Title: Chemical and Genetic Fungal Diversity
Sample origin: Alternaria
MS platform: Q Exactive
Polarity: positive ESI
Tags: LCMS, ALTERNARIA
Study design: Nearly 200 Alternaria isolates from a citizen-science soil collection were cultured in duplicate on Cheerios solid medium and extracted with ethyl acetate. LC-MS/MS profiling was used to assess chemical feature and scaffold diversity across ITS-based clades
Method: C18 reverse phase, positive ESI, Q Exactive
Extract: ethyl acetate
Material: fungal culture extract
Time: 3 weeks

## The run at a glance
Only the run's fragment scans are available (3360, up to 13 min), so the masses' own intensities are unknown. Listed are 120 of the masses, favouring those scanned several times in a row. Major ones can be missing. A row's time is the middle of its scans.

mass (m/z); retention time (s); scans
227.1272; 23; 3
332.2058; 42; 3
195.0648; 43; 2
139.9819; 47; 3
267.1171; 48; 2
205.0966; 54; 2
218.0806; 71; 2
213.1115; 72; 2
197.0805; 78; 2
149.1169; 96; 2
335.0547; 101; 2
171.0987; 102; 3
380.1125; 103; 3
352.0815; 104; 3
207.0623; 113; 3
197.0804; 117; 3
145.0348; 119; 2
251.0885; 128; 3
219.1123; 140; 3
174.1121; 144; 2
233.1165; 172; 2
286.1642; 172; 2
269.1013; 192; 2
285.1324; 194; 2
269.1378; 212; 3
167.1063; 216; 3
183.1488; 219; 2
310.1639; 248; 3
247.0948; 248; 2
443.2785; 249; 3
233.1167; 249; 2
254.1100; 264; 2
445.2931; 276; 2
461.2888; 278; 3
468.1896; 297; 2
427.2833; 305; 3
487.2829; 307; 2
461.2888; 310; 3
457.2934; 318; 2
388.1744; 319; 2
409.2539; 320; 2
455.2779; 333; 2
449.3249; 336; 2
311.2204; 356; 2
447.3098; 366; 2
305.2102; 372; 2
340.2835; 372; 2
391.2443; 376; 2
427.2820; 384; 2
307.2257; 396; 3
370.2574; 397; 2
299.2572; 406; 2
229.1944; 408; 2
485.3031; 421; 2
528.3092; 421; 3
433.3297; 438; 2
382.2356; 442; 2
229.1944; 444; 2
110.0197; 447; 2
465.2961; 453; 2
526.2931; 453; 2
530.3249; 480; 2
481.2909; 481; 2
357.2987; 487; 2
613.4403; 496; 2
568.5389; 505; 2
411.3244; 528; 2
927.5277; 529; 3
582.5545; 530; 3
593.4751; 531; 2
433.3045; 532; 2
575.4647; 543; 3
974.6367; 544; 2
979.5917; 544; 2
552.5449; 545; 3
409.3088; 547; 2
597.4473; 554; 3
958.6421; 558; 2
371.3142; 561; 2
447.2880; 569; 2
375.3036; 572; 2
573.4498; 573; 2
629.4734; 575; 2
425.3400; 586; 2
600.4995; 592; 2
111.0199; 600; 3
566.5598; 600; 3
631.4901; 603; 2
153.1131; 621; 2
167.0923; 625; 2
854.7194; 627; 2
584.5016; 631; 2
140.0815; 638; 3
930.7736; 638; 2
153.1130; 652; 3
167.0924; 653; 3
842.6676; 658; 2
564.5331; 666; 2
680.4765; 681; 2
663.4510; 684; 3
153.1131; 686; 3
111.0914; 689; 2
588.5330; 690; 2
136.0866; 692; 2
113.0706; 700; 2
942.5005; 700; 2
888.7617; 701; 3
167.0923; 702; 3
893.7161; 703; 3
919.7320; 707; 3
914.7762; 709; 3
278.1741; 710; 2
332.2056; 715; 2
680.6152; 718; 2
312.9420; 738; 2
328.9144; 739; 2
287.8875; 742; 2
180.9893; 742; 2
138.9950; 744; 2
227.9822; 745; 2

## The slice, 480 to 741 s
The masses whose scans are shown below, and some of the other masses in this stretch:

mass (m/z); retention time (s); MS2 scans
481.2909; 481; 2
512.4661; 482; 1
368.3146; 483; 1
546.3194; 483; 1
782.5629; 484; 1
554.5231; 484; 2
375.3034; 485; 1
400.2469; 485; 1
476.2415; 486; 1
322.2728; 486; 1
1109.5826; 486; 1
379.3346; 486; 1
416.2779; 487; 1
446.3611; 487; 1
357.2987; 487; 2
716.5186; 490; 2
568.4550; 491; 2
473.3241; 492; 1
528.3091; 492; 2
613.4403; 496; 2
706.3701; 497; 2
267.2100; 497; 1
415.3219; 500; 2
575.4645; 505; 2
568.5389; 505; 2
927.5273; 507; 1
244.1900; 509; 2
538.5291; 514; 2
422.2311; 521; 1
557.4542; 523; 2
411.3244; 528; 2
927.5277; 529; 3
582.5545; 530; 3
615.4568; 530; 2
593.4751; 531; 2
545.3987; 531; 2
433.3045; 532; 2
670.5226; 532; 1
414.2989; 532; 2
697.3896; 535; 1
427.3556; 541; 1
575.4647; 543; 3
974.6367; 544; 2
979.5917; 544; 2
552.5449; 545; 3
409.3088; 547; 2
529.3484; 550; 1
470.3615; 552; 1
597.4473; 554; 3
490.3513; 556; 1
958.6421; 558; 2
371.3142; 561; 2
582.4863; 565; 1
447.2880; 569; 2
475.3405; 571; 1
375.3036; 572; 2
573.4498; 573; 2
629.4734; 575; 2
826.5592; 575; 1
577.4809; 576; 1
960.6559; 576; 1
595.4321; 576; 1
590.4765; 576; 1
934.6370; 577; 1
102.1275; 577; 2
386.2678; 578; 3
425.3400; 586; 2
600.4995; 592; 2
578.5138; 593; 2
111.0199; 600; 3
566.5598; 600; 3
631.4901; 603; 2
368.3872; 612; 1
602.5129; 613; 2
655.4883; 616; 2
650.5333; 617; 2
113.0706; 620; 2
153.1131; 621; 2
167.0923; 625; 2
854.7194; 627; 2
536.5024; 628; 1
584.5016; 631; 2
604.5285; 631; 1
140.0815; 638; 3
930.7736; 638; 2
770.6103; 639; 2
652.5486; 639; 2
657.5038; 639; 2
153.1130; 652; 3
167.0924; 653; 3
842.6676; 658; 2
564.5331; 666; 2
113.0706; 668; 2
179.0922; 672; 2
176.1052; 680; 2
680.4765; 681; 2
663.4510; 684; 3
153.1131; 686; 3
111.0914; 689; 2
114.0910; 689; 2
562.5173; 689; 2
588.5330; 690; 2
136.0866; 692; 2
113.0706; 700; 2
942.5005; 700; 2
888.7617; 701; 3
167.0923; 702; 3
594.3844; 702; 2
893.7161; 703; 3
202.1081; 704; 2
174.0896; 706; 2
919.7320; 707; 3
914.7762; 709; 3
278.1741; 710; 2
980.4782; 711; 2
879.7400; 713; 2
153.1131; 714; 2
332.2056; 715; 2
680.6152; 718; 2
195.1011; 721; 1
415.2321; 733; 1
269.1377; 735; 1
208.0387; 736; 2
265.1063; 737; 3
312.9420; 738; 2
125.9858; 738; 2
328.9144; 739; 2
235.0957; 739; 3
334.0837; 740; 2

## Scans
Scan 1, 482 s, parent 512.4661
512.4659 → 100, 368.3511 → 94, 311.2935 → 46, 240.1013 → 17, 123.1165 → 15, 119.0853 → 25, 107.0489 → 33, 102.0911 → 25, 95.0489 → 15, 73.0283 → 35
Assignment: Composition C31H62NO4+; not identified further. Class: Fatty Acyls.
Fragment ions: 73.0283: C3H5O2+; 95.0489: C6H7O+; 102.0911: C5H12NO+; 107.0489: C7H7O+; 119.0853: C9H11+; 123.1165: C9H15+; 311.2935: C20H39O2+; 368.3511: C23H46NO2+; 512.4659: C31H62NO4+ precursor

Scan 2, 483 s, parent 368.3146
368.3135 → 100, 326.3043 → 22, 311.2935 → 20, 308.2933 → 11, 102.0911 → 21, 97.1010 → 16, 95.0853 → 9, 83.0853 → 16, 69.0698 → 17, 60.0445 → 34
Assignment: Composition C22H42NO3+; not identified further.
Fragment ions: 60.0445: C2H6NO+; 69.0698: C5H9+; 83.0853: C6H11+; 95.0853: C7H11+; 97.1010: C7H13+; 102.0911: C5H12NO+; 308.2933: C20H38NO+ (loss of C2H4O2); 311.2935: C20H39O2+ (loss of C2H3NO); 326.3043: C20H40NO2+ (loss of C2H2O); 368.3135: C22H42NO3+ precursor

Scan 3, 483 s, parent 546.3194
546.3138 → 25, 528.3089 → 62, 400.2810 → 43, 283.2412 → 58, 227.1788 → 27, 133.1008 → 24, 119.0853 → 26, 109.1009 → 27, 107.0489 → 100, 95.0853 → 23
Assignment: Composition C34H44NO5+; not identified further.
Fragment ions: 95.0853: C7H11+; 107.0489: C7H7O+; 109.1009: C8H13+; 119.0853: C9H11+; 133.1008: C10H13+; 227.1788: C17H23+; 283.2412: C21H31+; 528.3089: C34H42NO4+ (loss of H2O); 546.3138: C34H44NO5+ precursor

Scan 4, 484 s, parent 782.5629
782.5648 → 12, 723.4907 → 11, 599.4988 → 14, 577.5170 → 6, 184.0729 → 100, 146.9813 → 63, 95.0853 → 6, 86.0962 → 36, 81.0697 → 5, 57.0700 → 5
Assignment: Composition C42H82NNaO8P+; not identified further. Class: Glycerophospholipids.
Fragment ions: 57.0700: C4H9+; 81.0697: C6H9+; 86.0962: C5H12N+; 95.0853: C7H11+; 146.9813: C2H5NaO4P+; 599.4988: C37H68NaO4+; 723.4907: C39H73NaO8P+ (loss of C3H9N); 782.5648: C42H82NNaO8P+ precursor

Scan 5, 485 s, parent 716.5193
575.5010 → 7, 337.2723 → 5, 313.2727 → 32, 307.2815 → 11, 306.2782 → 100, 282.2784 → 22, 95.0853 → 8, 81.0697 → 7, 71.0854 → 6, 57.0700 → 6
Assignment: [M+H]+ of PE 34:2, C39H74NO8P.
Fragment ions: 57.0700: C4H9+; 71.0854: C5H11+; 81.0697: C6H9+; 95.0853: C7H11+; 282.2784: C18H36NO+; 306.2782: C20H36NO+; 313.2727: C19H37O3+; 337.2723: C21H37O3+; 575.5010: C37H67O4+

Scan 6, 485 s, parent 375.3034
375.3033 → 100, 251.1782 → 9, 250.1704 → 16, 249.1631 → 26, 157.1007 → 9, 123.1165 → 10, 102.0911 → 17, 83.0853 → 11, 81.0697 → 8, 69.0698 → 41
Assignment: Composition C28H39+; not identified further.
Fragment ions: 69.0698: C5H9+; 81.0697: C6H9+; 83.0853: C6H11+; 123.1165: C9H15+; 157.1007: C12H13+; 249.1631: C19H21+; 250.1704: C19H22+•; 251.1782: C19H23+; 375.3033: C28H39+ precursor

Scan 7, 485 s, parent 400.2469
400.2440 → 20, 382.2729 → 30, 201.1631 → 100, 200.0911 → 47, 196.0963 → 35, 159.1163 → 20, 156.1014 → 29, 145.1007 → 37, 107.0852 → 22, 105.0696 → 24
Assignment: Ion C24H34NO4+, likely [M+H]+ of C24H33NO4; structure open.
Fragment ions: 105.0696: C8H9+; 107.0852: C8H11+; 145.1007: C11H13+; 156.1014: C8H14NO2+; 159.1163: C12H15+; 196.0963: C10H14NO3+; 200.0911: C9H14NO4+; 201.1631: C15H21+; 400.2440: C24H34NO4+ precursor
Structure candidates for C24H33NO4 [M+H]+, most likely first: CC=CC=CC1C=CC2CC(C)CCC2C1(C)C(=O)C1C(=O)NC(C(C)O)C1=O (0.17); CC=CC=CC1C=CC2CC(C)CCC2C1(C)C(=O)C1=C(O)C(CO)N(C)C1=O (in silico) (0.07); none of these (0.76)

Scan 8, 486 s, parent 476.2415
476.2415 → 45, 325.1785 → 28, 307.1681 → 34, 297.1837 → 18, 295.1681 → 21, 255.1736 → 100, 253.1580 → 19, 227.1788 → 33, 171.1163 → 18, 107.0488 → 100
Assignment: Composition C29H34NO5+; not identified further.
Fragment ions: 107.0488: C7H7O+; 171.1163: C13H15+; 227.1788: C17H23+; 253.1580: C18H21O+; 255.1736: C18H23O+; 295.1681: C20H23O2+; 297.1837: C20H25O2+; 307.1681: C21H23O2+; 325.1785: C21H25O3+; 476.2415: C29H34NO5+ precursor

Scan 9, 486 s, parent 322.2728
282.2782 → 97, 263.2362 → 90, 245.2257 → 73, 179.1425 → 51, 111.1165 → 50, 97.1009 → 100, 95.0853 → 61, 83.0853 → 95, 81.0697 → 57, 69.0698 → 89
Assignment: Composition C20H36NO2+; not identified further.
Fragment ions: 69.0698: C5H9+; 81.0697: C6H9+; 83.0853: C6H11+; 95.0853: C7H11+; 97.1009: C7H13+; 111.1165: C8H15+; 179.1425: C12H19O+; 245.2257: C18H29+ (loss of C2H7NO2); 263.2362: C18H31O+ (loss of C2H5NO)

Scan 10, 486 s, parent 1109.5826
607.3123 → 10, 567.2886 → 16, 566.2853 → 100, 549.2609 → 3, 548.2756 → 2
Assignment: Composition C68H82N2NaO10+; not identified further. Another ion of the same compound would help confirm this. Some main peaks are unassigned, so the spectrum may be mixed.

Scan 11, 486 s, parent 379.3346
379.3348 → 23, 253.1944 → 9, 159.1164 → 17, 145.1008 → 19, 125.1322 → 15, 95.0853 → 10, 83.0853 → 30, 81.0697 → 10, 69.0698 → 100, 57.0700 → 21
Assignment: Composition C28H43+; not identified further. Class: Steroids and steroid derivatives.
Fragment ions: 57.0700: C4H9+; 69.0698: C5H9+; 81.0697: C6H9+; 83.0853: C6H11+; 95.0853: C7H11+; 125.1322: C9H17+; 145.1008: C11H13+; 159.1164: C12H15+; 253.1944: C19H25+; 379.3348: C28H43+ precursor
Structure candidates, most likely first: Ergosterol, CC(C)C(C)C=CC(C)C1CCC2C3=CC=C4CC(O)CCC4(C)C3CCC21C as [M+H-H2O]+ (0.26); CC(C)C(C)C=CC(C)C1CCC2C3C(O)C=C4CC(O)CCC4(C)C3CCC12C as [M+H-2H2O]+ (0.08); CC1=C(C=CC2=CCCC3(C)C2CCC3C(C)C=CC(C)C(C)C)CC(O)CC1 as [M+H-H2O]+ (0.04); ergosta-7,22-diene-3beta,6beta-diol, CC(C)C(C)C=CC(C)C1CCC2C3=CC(O)C4CC(O)CCC4(C)C3CCC21C as [M+H-2H2O]+ (0.03); none of these (0.59)

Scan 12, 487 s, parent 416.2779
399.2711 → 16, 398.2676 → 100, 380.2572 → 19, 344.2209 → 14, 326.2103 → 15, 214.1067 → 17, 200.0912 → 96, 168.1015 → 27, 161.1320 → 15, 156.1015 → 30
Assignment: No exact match. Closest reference: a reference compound, CCC(C)c1c(O)c(C(=O)C2C3C(C)CC(C)CC3C=CC2C2(C)OC2C)c(O)n1C ([M+H]+ 430.2952), shifted by -14.0157 (-CH2). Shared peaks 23, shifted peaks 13. So [M+H]+ of C25H37NO4. Suggests one CH2 fewer (demethylated form or lower homolog). Treat the relationship as a lead only.
Fragment ions: 156.1015: C8H14NO2+; 161.1320: C12H17+; 168.1015: C9H14NO2+; 200.0912: C9H14NO4+; 214.1067: C10H16NO4+; 326.2103: C21H28NO2+ (loss of C4H10O2); 344.2209: C21H30NO3+ (loss of C4H8O); 380.2572: C25H34NO2+ (loss of 2 H2O); 398.2676: C25H36NO3+ (loss of H2O)

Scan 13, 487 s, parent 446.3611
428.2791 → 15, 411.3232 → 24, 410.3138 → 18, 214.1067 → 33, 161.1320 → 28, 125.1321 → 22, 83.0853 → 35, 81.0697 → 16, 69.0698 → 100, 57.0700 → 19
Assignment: Ion C28H48NO3+, likely [M+NH4]+ of C28H44O3; structure open.
Fragment ions: 57.0700: C4H9+; 69.0698: C5H9+; 81.0697: C6H9+; 83.0853: C6H11+; 125.1321: C9H17+; 161.1320: C12H17+; 411.3232: C28H43O2+ (loss of H2O + NH3)

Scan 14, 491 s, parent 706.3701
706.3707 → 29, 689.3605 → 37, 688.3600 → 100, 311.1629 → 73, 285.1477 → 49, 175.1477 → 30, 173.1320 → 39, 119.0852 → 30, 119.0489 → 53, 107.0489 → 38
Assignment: Neutral losses: H2O to 688.3600. Candidate ion formulas, none certain: C42H51F3NO5+ 0.71; C44H52NO7+ 0.23. Assuming C42H51F3NO5+: fragment formulas: 688.3600 C42H49F3NO4+, 311.1629 C20H23O3+, 285.1477 C18H21O3+, 175.1477 C13H19+, 173.1320 C13H17+, 119.0852 C9H11+, 119.0489 C8H7O+, 107.0489 C7H7O+.

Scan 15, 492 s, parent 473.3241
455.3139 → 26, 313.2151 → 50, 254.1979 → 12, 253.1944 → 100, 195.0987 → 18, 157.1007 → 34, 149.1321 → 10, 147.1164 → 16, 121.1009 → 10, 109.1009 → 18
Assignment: Composition C29H45O5+; not identified further.
Fragment ions: 109.1009: C8H13+; 147.1164: C11H15+; 149.1321: C11H17+; 157.1007: C12H13+; 253.1944: C19H25+; 313.2151: C21H29O2+; 455.3139: C29H43O4+ (loss of H2O)

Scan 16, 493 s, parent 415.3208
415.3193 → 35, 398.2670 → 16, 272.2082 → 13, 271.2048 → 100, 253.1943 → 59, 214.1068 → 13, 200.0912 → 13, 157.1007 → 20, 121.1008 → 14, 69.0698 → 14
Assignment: C27H42O3, [M+H]+: diosgenin or an isomer (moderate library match). CC1CCC2(OC1)OC1CC3C4CC=C5CC(O)CCC5(C)C4CCC3(C)C1C2C. Class: Lipids and lipid-like molecules > Prenol lipids.
Fragment ions: 157.1007: C12H13+; 253.1943: C19H25+; 271.2048: C19H27O+; 415.3193: C27H43O3+ precursor

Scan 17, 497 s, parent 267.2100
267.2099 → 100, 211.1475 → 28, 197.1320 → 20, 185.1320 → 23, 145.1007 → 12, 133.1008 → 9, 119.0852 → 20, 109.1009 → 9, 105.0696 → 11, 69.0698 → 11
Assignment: Composition C20H27+; not identified further.
Fragment ions: 69.0698: C5H9+; 105.0696: C8H9+; 109.1009: C8H13+; 119.0852: C9H11+; 133.1008: C10H13+; 145.1007: C11H13+; 185.1320: C14H17+ (loss of C6H10); 197.1320: C15H17+ (loss of C5H10); 211.1475: C16H19+ (loss of C4H8); 267.2099: C20H27+ precursor

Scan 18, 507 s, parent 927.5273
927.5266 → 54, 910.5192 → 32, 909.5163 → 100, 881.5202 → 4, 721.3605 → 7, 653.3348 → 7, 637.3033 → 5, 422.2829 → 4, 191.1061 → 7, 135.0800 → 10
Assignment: Neutral losses: H2O to 909.5163. Fragments with one fitting formula: 135.0800 C9H11O+.

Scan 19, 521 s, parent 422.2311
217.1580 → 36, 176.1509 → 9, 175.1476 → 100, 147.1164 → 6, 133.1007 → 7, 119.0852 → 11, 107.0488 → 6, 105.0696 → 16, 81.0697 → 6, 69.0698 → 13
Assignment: Composition C26H32NO4+; not identified further.
Fragment ions: 69.0698: C5H9+; 81.0697: C6H9+; 105.0696: C8H9+; 107.0488: C7H7O+; 119.0852: C9H11+; 133.1007: C10H13+; 147.1164: C11H15+; 175.1476: C13H19+; 217.1580: C15H21O+

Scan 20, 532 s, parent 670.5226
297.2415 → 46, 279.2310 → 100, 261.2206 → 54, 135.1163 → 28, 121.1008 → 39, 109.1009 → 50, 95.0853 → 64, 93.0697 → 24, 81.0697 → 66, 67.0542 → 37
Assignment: Ion C38H72NO8+, likely [M+NH4]+ of C38H68O8; structure open.
Fragment ions: 67.0542: C5H7+; 81.0697: C6H9+; 93.0697: C7H9+; 95.0853: C7H11+; 109.1009: C8H13+; 135.1163: C10H15+; 261.2206: C18H29O+; 279.2310: C18H31O2+; 297.2415: C18H33O3+

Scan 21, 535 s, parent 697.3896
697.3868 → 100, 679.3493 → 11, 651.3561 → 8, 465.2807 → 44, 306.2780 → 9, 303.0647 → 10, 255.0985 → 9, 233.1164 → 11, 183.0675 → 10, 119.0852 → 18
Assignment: Ion formula probably C38H58NaO10+.
Fragment ions: 119.0852: C9H11+; 233.1164: C14H17O3+; 255.0985: C14H16NaO3+; 303.0647: C19H11O4+; 465.2807: C24H42NaO7+; 697.3868: C38H58NaO10+ precursor

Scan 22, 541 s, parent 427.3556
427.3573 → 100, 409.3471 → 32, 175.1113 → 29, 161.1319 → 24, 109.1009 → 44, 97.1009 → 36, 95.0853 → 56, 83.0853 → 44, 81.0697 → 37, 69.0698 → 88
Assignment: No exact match. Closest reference: Ergosterol peroxide, CC(C)C(C)C=CC(C)C1CCC2C1(C)CCC1C23C=CC2(CC(O)CCC12C)OO3 ([M+H]+ 429.3363), shifted by -1.9793 (+CH2 -O). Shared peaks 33, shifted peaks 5. Likely C29H46O2, observed as [M+H]+. Treat the relationship as a lead only.
Fragment ions: 69.0698: C5H9+; 81.0697: C6H9+; 83.0853: C6H11+; 95.0853: C7H11+; 97.1009: C7H13+; 109.1009: C8H13+; 161.1319: C12H17+; 175.1113: C12H15O+; 427.3573: C29H47O2+ precursor

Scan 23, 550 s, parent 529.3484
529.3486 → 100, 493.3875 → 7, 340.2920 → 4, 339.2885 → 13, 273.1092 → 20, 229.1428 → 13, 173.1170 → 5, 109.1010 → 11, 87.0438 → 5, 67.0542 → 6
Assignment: Ion C30H50NaO6+, likely [M+Na]+ of C30H50O6; structure open.
Fragment ions: 67.0542: C5H7+; 87.0438: C4H7O2+; 109.1010: C8H13+; 173.1170: C9H17O3+; 229.1428: C12H21O4+; 273.1092: C14H18NaO4+; 339.2885: C21H39O3+; 529.3486: C30H50NaO6+ precursor

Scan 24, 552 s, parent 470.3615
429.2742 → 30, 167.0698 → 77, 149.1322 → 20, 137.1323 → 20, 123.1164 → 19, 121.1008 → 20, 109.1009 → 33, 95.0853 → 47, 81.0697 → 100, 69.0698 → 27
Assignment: Composition C30H48NO3+; not identified further. Class: Prenol lipids.
Fragment ions: 69.0698: C5H9+; 81.0697: C6H9+; 95.0853: C7H11+; 109.1009: C8H13+; 123.1164: C9H15+; 137.1323: C10H17+; 149.1322: C11H17+; 167.0698: C9H11O3+

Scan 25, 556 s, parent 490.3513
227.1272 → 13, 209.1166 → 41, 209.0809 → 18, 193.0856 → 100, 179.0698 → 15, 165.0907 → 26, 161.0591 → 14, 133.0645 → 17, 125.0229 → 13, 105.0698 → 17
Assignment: Ion formula probably C29H48NO5+.
Fragment ions: 105.0698: C8H9+; 125.0229: C6H5O3+; 133.0645: C9H9O+; 161.0591: C10H9O2+; 165.0907: C10H13O2+; 179.0698: C10H11O3+; 193.0856: C11H13O3+; 209.0809: C11H13O4+; 209.1166: C12H17O3+; 227.1272: C12H19O4+

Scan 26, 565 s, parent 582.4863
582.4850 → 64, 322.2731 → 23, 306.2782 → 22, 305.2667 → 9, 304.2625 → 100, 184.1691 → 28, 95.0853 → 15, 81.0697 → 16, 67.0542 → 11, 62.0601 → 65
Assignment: Ion C38H64NO3+; neutral C38H63NO3, RDBE 8; structure open.
Fragment ions: 62.0601: C2H8NO+; 67.0542: C5H7+; 81.0697: C6H9+; 95.0853: C7H11+; 184.1691: C11H22NO+; 304.2625: C20H34NO+; 306.2782: C20H36NO+; 322.2731: C20H36NO2+; 582.4850: C38H64NO3+ precursor

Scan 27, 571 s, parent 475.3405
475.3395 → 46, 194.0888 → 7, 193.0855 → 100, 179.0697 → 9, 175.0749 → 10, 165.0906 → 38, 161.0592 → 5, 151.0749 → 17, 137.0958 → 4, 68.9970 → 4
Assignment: Composition C29H47O5+; not identified further.
Fragment ions: 68.9970: C3HO2+; 137.0958: C9H13O+; 151.0749: C9H11O2+; 161.0592: C10H9O2+; 165.0906: C10H13O2+; 175.0749: C11H11O2+; 179.0697: C10H11O3+; 193.0855: C11H13O3+; 475.3395: C29H47O5+ precursor

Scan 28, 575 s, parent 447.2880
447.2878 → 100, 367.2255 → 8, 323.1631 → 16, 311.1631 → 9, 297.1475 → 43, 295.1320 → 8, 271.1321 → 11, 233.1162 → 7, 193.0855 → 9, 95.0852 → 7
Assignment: Candidate ion formulas, none certain: C30H39O3+ 0.85. Assuming C30H39O3+: fragments: 367.2255 C24H31O3+, 323.1631 C21H23O3+, 311.1631 C20H23O3+, 297.1475 C19H21O3+, 295.1320 C19H19O3+, 271.1321 C17H19O3+, 233.1162 C14H17O3+, 193.0855 C11H13O3+, 95.0852 C7H11+.

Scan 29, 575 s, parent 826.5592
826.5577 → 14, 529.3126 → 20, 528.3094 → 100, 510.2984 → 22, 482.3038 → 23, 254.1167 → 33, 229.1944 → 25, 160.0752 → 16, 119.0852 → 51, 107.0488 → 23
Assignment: Fragments with one fitting formula: 119.0852 C9H11+, 107.0488 C7H7O+.

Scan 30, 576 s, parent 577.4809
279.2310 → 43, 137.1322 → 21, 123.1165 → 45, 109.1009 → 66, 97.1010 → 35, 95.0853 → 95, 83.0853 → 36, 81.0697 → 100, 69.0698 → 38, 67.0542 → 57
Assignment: Ion formula probably C36H65O5+. Class: Glycerolipids. A better scan would help confirm this.
Fragment ions: 67.0542: C5H7+; 69.0698: C5H9+; 81.0697: C6H9+; 83.0853: C6H11+; 95.0853: C7H11+; 97.1010: C7H13+; 109.1009: C8H13+; 123.1165: C9H15+; 137.1322: C10H17+; 279.2310: C18H31O2+

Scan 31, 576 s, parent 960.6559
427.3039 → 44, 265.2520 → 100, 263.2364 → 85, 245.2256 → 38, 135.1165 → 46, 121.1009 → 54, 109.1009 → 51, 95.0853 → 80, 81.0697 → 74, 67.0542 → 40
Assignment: Ion formula probably C51H94NO15+.
Fragment ions: 67.0542: C5H7+; 81.0697: C6H9+; 95.0853: C7H11+; 109.1009: C8H13+; 135.1165: C10H15+; 245.2256: C18H29+; 263.2364: C18H31O+; 265.2520: C18H33O+; 427.3039: C24H43O6+

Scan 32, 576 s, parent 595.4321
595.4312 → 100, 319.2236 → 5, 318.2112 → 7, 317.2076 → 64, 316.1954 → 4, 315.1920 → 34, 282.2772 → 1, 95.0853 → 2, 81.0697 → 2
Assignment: Ion formula probably C36H60NaO5+.
Fragment ions: 315.1920: C18H28NaO3+; 317.2076: C18H30NaO3+; 319.2236: C18H32NaO3+; 595.4312: C36H60NaO5+ precursor

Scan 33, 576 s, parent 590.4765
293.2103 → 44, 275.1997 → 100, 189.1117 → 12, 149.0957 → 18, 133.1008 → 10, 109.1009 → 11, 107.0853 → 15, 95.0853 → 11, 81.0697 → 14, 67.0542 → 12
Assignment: Ion formula probably C36H64NO5+. Another ion of the same compound would help confirm this.
Fragment ions: 67.0542: C5H7+; 81.0697: C6H9+; 95.0853: C7H11+; 107.0853: C8H11+; 109.1009: C8H13+; 133.1008: C10H13+; 149.0957: C10H13O+; 189.1117: C9H17O4+; 275.1997: C18H27O2+; 293.2103: C18H29O3+

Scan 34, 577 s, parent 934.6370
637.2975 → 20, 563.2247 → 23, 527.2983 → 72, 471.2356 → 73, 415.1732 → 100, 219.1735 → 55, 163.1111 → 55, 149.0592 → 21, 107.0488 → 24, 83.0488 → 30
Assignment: Likely CC(C)(C)c1cc(CCC(=O)OCC(CO)(COC(=O)CCc2cc(C(C)(C)C)c(O)c(C(C)(C)C)c2)COC(=O)CCc2cc(C(C)(C)C)c(O)c(C(C)(C)C)c2)cc(C(C)(C)C)c1O (C56H84O10, [M+NH4]+).
Fragment ions: 83.0488: C5H7O+; 107.0488: C7H7O+ hydroxybenzyl; 149.0592: C9H9O2+; 163.1111: C11H15O+; 219.1735: C15H23O+ (piece *Cc1cc(C(C)(C)C)c(O)c(C(C)(C)C)c1); 415.1732: C23H27O7+; 471.2356: C27H35O7+; 527.2983: C31H43O7+; 637.2975: C36H45O10+
Structure candidates for C56H84O10 [M+NH4]+, most likely first: CC(C)(C)c1cc(CCC(=O)OCC(CO)(COC(=O)CCc2cc(C(C)(C)C)c(O)c(C(C)(C)C)c2)COC(=O)CCc2cc(C(C)(C)C)c(O)c(C(C)(C)C)c2)cc(C(C)(C)C)c1O (0.75); none of these (0.25)

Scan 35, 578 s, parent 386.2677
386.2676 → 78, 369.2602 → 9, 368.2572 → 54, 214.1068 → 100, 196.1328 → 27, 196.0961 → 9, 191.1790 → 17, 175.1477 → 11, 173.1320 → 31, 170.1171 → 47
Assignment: Ion C24H36NO3+, likely [M+H]+ of C24H35NO3; structure open.
Fragment ions: 170.1171: C9H16NO2+; 173.1320: C13H17+; 175.1477: C13H19+; 191.1790: C14H23+; 196.0961: C10H14NO3+; 196.1328: C11H18NO2+; 368.2572: C24H34NO2+ (loss of H2O); 386.2676: C24H36NO3+ precursor

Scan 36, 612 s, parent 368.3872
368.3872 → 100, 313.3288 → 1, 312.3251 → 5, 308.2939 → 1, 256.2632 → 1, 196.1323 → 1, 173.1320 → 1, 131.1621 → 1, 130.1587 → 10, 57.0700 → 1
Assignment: Ion C24H50NO+, likely [M+H]+ of C24H49NO; structure open. Class: Fatty Acyls.
Fragment ions: 57.0700: C4H9+; 130.1587: C8H20N+; 256.2632: C16H34NO+; 312.3251: C20H42NO+ (loss of C4H8); 368.3872: C24H50NO+ precursor
Structure candidates for C24H49NO [M+H]+, most likely first: N,N-dibutylhexadecanamide, CCCCCCCCCCCCCCCC(=O)N(CCCC)CCCC (0.50); none of these (0.50)

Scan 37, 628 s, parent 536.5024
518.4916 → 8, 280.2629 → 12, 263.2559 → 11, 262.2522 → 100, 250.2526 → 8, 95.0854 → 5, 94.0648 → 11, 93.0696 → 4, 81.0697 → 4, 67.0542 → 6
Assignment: Ion C34H66NO3+, likely [M+H]+ of C34H65NO3; structure open.
Fragment ions: 67.0542: C5H7+; 93.0696: C7H9+; 94.0648: C6H8N+; 95.0854: C7H11+; 250.2526: C17H32N+; 262.2522: C18H32N+; 280.2629: C18H34NO+; 518.4916: C34H64NO2+ (loss of H2O)

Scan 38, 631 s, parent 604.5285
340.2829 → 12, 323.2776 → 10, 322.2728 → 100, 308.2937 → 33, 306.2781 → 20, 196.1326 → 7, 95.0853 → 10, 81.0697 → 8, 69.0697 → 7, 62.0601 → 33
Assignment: Ion formula probably C38H70NO4+.
Fragment ions: 62.0601: C2H8NO+; 69.0697: C5H9+; 81.0697: C6H9+; 95.0853: C7H11+; 196.1326: C11H18NO2+; 306.2781: C20H36NO+; 308.2937: C20H38NO+; 322.2728: C20H36NO2+; 340.2829: C20H38NO3+

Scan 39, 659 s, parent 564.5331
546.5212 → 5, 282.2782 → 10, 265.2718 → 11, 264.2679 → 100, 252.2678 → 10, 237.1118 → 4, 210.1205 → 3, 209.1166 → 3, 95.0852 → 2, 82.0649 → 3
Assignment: Lipid: Cer 18:1;O2/18:1 (C36H69NO3, [M+H]+). Double-bond positions are not determined.
Fragment ions: 252.2678: C17H34N+; 264.2679: C18H34N+; 282.2782: C18H36NO+; 546.5212: C36H68NO2+ (loss of H2O)

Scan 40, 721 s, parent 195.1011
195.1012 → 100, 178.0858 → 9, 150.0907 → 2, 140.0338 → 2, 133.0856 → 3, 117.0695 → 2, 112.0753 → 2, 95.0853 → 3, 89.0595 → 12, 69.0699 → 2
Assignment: Composition C11H15O3+; not identified further.
Fragment ions: 69.0699: C5H9+; 95.0853: C7H11+; 117.0695: C9H9+ (loss of C2H6O3); 195.1012: C11H15O3+ precursor

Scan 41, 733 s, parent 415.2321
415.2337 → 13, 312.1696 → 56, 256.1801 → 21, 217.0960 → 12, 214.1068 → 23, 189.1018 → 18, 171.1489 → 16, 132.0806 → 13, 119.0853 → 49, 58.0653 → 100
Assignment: C22H30N4O4, [M+H]+: Tentoxin or an isomer (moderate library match). CC(C)CC1NC(=O)C(C)N(C)C(=O)CNC(=O)C(=Cc2ccccc2)N(C)C1=O. Compound class: Organic acids and derivatives / Carboxylic acids and derivatives.
Fragment ions: 58.0653: C3H8N+; 132.0806: C9H10N+; 171.1489: C9H19N2O+; 189.1018: C11H13N2O+; 217.0960: C12H13N2O2+; 256.1801: C16H22N3+; 312.1696: C18H22N3O2+; 415.2337: C22H31N4O4+ precursor

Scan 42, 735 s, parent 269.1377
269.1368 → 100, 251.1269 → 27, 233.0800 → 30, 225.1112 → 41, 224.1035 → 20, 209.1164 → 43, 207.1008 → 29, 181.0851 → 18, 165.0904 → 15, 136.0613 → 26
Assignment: Ion C14H21O5+, likely [M+H]+ of C14H20O5; structure open.
Fragment ions: 165.0904: C10H13O2+; 181.0851: C10H13O3+ (loss of C4H8O2); 207.1008: C12H15O3+ (loss of C2H6O2); 209.1164: C12H17O3+ (loss of C2H4O2); 224.1035: C12H16O4+•; 225.1112: C12H17O4+ (loss of C2H4O); 251.1269: C14H19O4+ (loss of H2O); 269.1368: C14H21O5+ precursor
Structure candidates for C14H20O5 [M+H]+, most likely first: COc1cc(C(C)=CC(C)(O)C(C)O)oc(=O)c1C (0.10); Chenopodolan A, COC1=C(C)OC2OC(C)=CC(C(C)(O)C(C)O)=C12 (0.05); none of these (0.85)

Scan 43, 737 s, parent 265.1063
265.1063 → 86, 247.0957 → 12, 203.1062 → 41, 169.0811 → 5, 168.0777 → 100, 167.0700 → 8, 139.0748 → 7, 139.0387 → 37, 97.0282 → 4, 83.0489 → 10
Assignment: Composition C14H17O5+; not identified further.
Fragment ions: 83.0489: C5H7O+; 97.0282: C5H5O2+; 139.0387: C7H7O3+; 139.0748: C8H11O2+; 167.0700: C9H11O3+ (loss of C5H6O2); 168.0777: C9H12O3+•; 203.1062: C13H15O2+ (loss of CH2O3); 247.0957: C14H15O4+ (loss of H2O); 265.1063: C14H17O5+ precursor

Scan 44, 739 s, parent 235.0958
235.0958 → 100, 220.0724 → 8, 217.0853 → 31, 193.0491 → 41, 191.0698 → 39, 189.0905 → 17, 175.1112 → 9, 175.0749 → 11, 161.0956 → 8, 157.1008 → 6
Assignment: Composition C13H15O4+; not identified further.
Fragment ions: 157.1008: C12H13+ (loss of CH2O4); 161.0956: C11H13O+ (loss of C2H2O3); 175.0749: C11H11O2+ (loss of C2H4O2); 189.0905: C12H13O2+ (loss of CH2O2); 191.0698: C11H11O3+ (loss of C2H4O); 193.0491: C10H9O4+ (loss of C3H6); 217.0853: C13H13O3+ (loss of H2O); 220.0724: C12H12O4+•; 235.0958: C13H15O4+ precursor

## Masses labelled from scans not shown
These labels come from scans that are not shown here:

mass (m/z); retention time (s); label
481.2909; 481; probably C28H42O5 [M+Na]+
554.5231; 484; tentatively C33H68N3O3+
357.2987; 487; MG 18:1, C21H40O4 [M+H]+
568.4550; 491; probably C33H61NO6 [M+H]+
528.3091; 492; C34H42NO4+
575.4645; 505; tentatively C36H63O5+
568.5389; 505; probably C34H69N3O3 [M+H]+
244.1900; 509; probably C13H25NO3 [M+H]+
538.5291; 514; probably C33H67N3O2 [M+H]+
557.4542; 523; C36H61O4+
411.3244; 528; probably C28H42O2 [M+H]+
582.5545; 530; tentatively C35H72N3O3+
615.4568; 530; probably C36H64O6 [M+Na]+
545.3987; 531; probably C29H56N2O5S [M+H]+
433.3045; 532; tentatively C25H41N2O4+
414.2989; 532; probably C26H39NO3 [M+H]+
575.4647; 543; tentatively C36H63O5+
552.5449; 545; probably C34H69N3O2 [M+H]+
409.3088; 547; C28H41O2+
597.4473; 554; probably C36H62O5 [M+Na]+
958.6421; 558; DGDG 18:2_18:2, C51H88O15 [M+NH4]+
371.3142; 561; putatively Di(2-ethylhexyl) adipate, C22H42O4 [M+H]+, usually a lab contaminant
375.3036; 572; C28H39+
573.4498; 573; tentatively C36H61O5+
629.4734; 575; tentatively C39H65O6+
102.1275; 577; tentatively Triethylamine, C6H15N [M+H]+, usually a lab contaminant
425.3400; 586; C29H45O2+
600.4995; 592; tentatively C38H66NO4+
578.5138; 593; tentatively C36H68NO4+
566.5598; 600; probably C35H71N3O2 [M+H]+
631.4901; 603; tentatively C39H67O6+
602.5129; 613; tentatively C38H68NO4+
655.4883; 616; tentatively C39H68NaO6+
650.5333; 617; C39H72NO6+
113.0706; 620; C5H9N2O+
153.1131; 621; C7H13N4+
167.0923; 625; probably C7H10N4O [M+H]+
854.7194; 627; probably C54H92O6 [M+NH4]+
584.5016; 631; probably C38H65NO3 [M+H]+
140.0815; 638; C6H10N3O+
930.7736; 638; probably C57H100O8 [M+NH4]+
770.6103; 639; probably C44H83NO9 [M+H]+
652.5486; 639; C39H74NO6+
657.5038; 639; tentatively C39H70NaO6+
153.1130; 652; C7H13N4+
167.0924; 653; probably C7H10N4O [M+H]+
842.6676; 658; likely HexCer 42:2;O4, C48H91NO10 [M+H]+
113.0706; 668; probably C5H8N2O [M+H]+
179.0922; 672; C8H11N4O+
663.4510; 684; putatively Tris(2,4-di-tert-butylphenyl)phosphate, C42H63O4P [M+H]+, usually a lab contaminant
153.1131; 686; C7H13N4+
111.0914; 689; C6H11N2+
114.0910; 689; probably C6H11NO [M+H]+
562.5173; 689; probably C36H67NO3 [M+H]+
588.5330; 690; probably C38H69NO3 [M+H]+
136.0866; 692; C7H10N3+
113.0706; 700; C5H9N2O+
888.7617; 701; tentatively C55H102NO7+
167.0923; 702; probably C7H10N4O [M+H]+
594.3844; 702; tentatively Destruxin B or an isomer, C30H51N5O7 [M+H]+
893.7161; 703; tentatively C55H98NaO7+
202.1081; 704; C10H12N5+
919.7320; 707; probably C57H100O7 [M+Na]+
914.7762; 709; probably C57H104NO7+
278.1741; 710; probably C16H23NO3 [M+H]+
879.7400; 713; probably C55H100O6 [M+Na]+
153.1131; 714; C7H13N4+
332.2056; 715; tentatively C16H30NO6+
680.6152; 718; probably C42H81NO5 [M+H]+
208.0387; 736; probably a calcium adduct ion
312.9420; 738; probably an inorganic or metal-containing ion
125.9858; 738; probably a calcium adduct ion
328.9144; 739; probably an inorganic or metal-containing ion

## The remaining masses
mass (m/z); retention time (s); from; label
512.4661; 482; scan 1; C31H62NO4+
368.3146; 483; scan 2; C22H42NO3+
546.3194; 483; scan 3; C34H44NO5+
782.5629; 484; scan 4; C42H82NNaO8P+
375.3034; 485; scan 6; C28H39+
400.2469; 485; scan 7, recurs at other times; probably C24H33NO4 [M+H]+ (perhaps background, or a peak's tail)
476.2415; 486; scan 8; C29H34NO5+
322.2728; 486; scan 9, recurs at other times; C20H36NO2+ (perhaps background, or a peak's tail)
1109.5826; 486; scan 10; probably C68H82N2NaO10+ (the spectrum may be mixed)
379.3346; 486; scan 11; C28H43+
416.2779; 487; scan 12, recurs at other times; probably C25H37NO4 [M+H]+ (perhaps background, or a peak's tail)
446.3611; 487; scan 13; probably C28H44O3 [M+NH4]+
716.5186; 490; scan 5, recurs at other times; PE 34:2, C39H74NO8P [M+H]+ (perhaps background, or a peak's tail)
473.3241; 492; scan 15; C29H45O5+
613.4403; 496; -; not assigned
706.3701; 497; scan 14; not assigned
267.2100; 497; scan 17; C20H27+
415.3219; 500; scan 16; tentatively diosgenin or an isomer, C27H42O3 [M+H]+
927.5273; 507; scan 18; not assigned
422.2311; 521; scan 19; C26H32NO4+
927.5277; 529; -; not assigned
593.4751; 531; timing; probably [M+H]+ of the molecule that gives 615.4568 (C36H64O6)
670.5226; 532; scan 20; probably C38H68O8 [M+NH4]+
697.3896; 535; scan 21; tentatively C38H58NaO10+
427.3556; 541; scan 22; probably C29H46O2 [M+H]+
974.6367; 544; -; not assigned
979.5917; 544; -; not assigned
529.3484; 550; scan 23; probably C30H50O6 [M+Na]+
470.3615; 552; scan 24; C30H48NO3+
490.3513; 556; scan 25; tentatively C29H48NO5+
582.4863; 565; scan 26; C38H64NO3+
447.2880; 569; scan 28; not assigned
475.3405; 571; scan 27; C29H47O5+
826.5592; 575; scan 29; not assigned
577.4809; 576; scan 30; tentatively C36H65O5+
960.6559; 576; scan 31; tentatively C51H94NO15+
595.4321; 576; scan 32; tentatively C36H60NaO5+
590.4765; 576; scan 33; tentatively C36H64NO5+
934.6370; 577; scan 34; likely CC(C)(C)c1cc(CCC(=O)OCC(CO)(COC(=O)CCc2cc(C(C)(C)C)c(O)c(C(C)(C)C)c2)COC(=O)CCc2cc(C(C)(C)C)c(O)c(C(C)(C)C)c2)cc(C(C)(C)C)c1O, C56H84O10 [M+NH4]+, usually a lab contaminant
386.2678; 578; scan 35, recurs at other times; probably C24H35NO3 [M+H]+ (perhaps background, or a peak's tail)
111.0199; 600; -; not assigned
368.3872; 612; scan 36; probably C24H49NO [M+H]+
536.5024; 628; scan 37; probably C34H65NO3 [M+H]+
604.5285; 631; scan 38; tentatively C38H70NO4+
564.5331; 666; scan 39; Cer 18:1;O2/18:1, C36H69NO3 [M+H]+
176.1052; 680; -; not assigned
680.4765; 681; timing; probably [M+NH4]+ of the molecule that gives 663.4510 (putatively Tris(2,4-di-tert-butylphenyl)phosphate), usually a lab contaminant
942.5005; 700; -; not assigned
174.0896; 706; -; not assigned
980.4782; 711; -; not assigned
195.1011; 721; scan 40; C11H15O3+
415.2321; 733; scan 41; tentatively Tentoxin or an isomer, C22H30N4O4 [M+H]+
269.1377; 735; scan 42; probably C14H20O5 [M+H]+
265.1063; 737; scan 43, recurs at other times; C14H17O5+ (perhaps background, or a peak's tail)
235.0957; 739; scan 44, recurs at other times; C13H15O4+ (perhaps background, or a peak's tail)
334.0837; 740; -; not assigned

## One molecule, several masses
- At 530 s, 2 masses probably come from one molecule, C36H64O6: 615.4568 [M+Na]+ and 593.4751 [M+H]+.
- At 684 s, 2 masses probably come from one molecule, putatively Tris(2,4-di-tert-butylphenyl)phosphate (C42H63O4P), usually a lab contaminant: 663.4510 [M+H]+ and 680.4765 [M+NH4]+.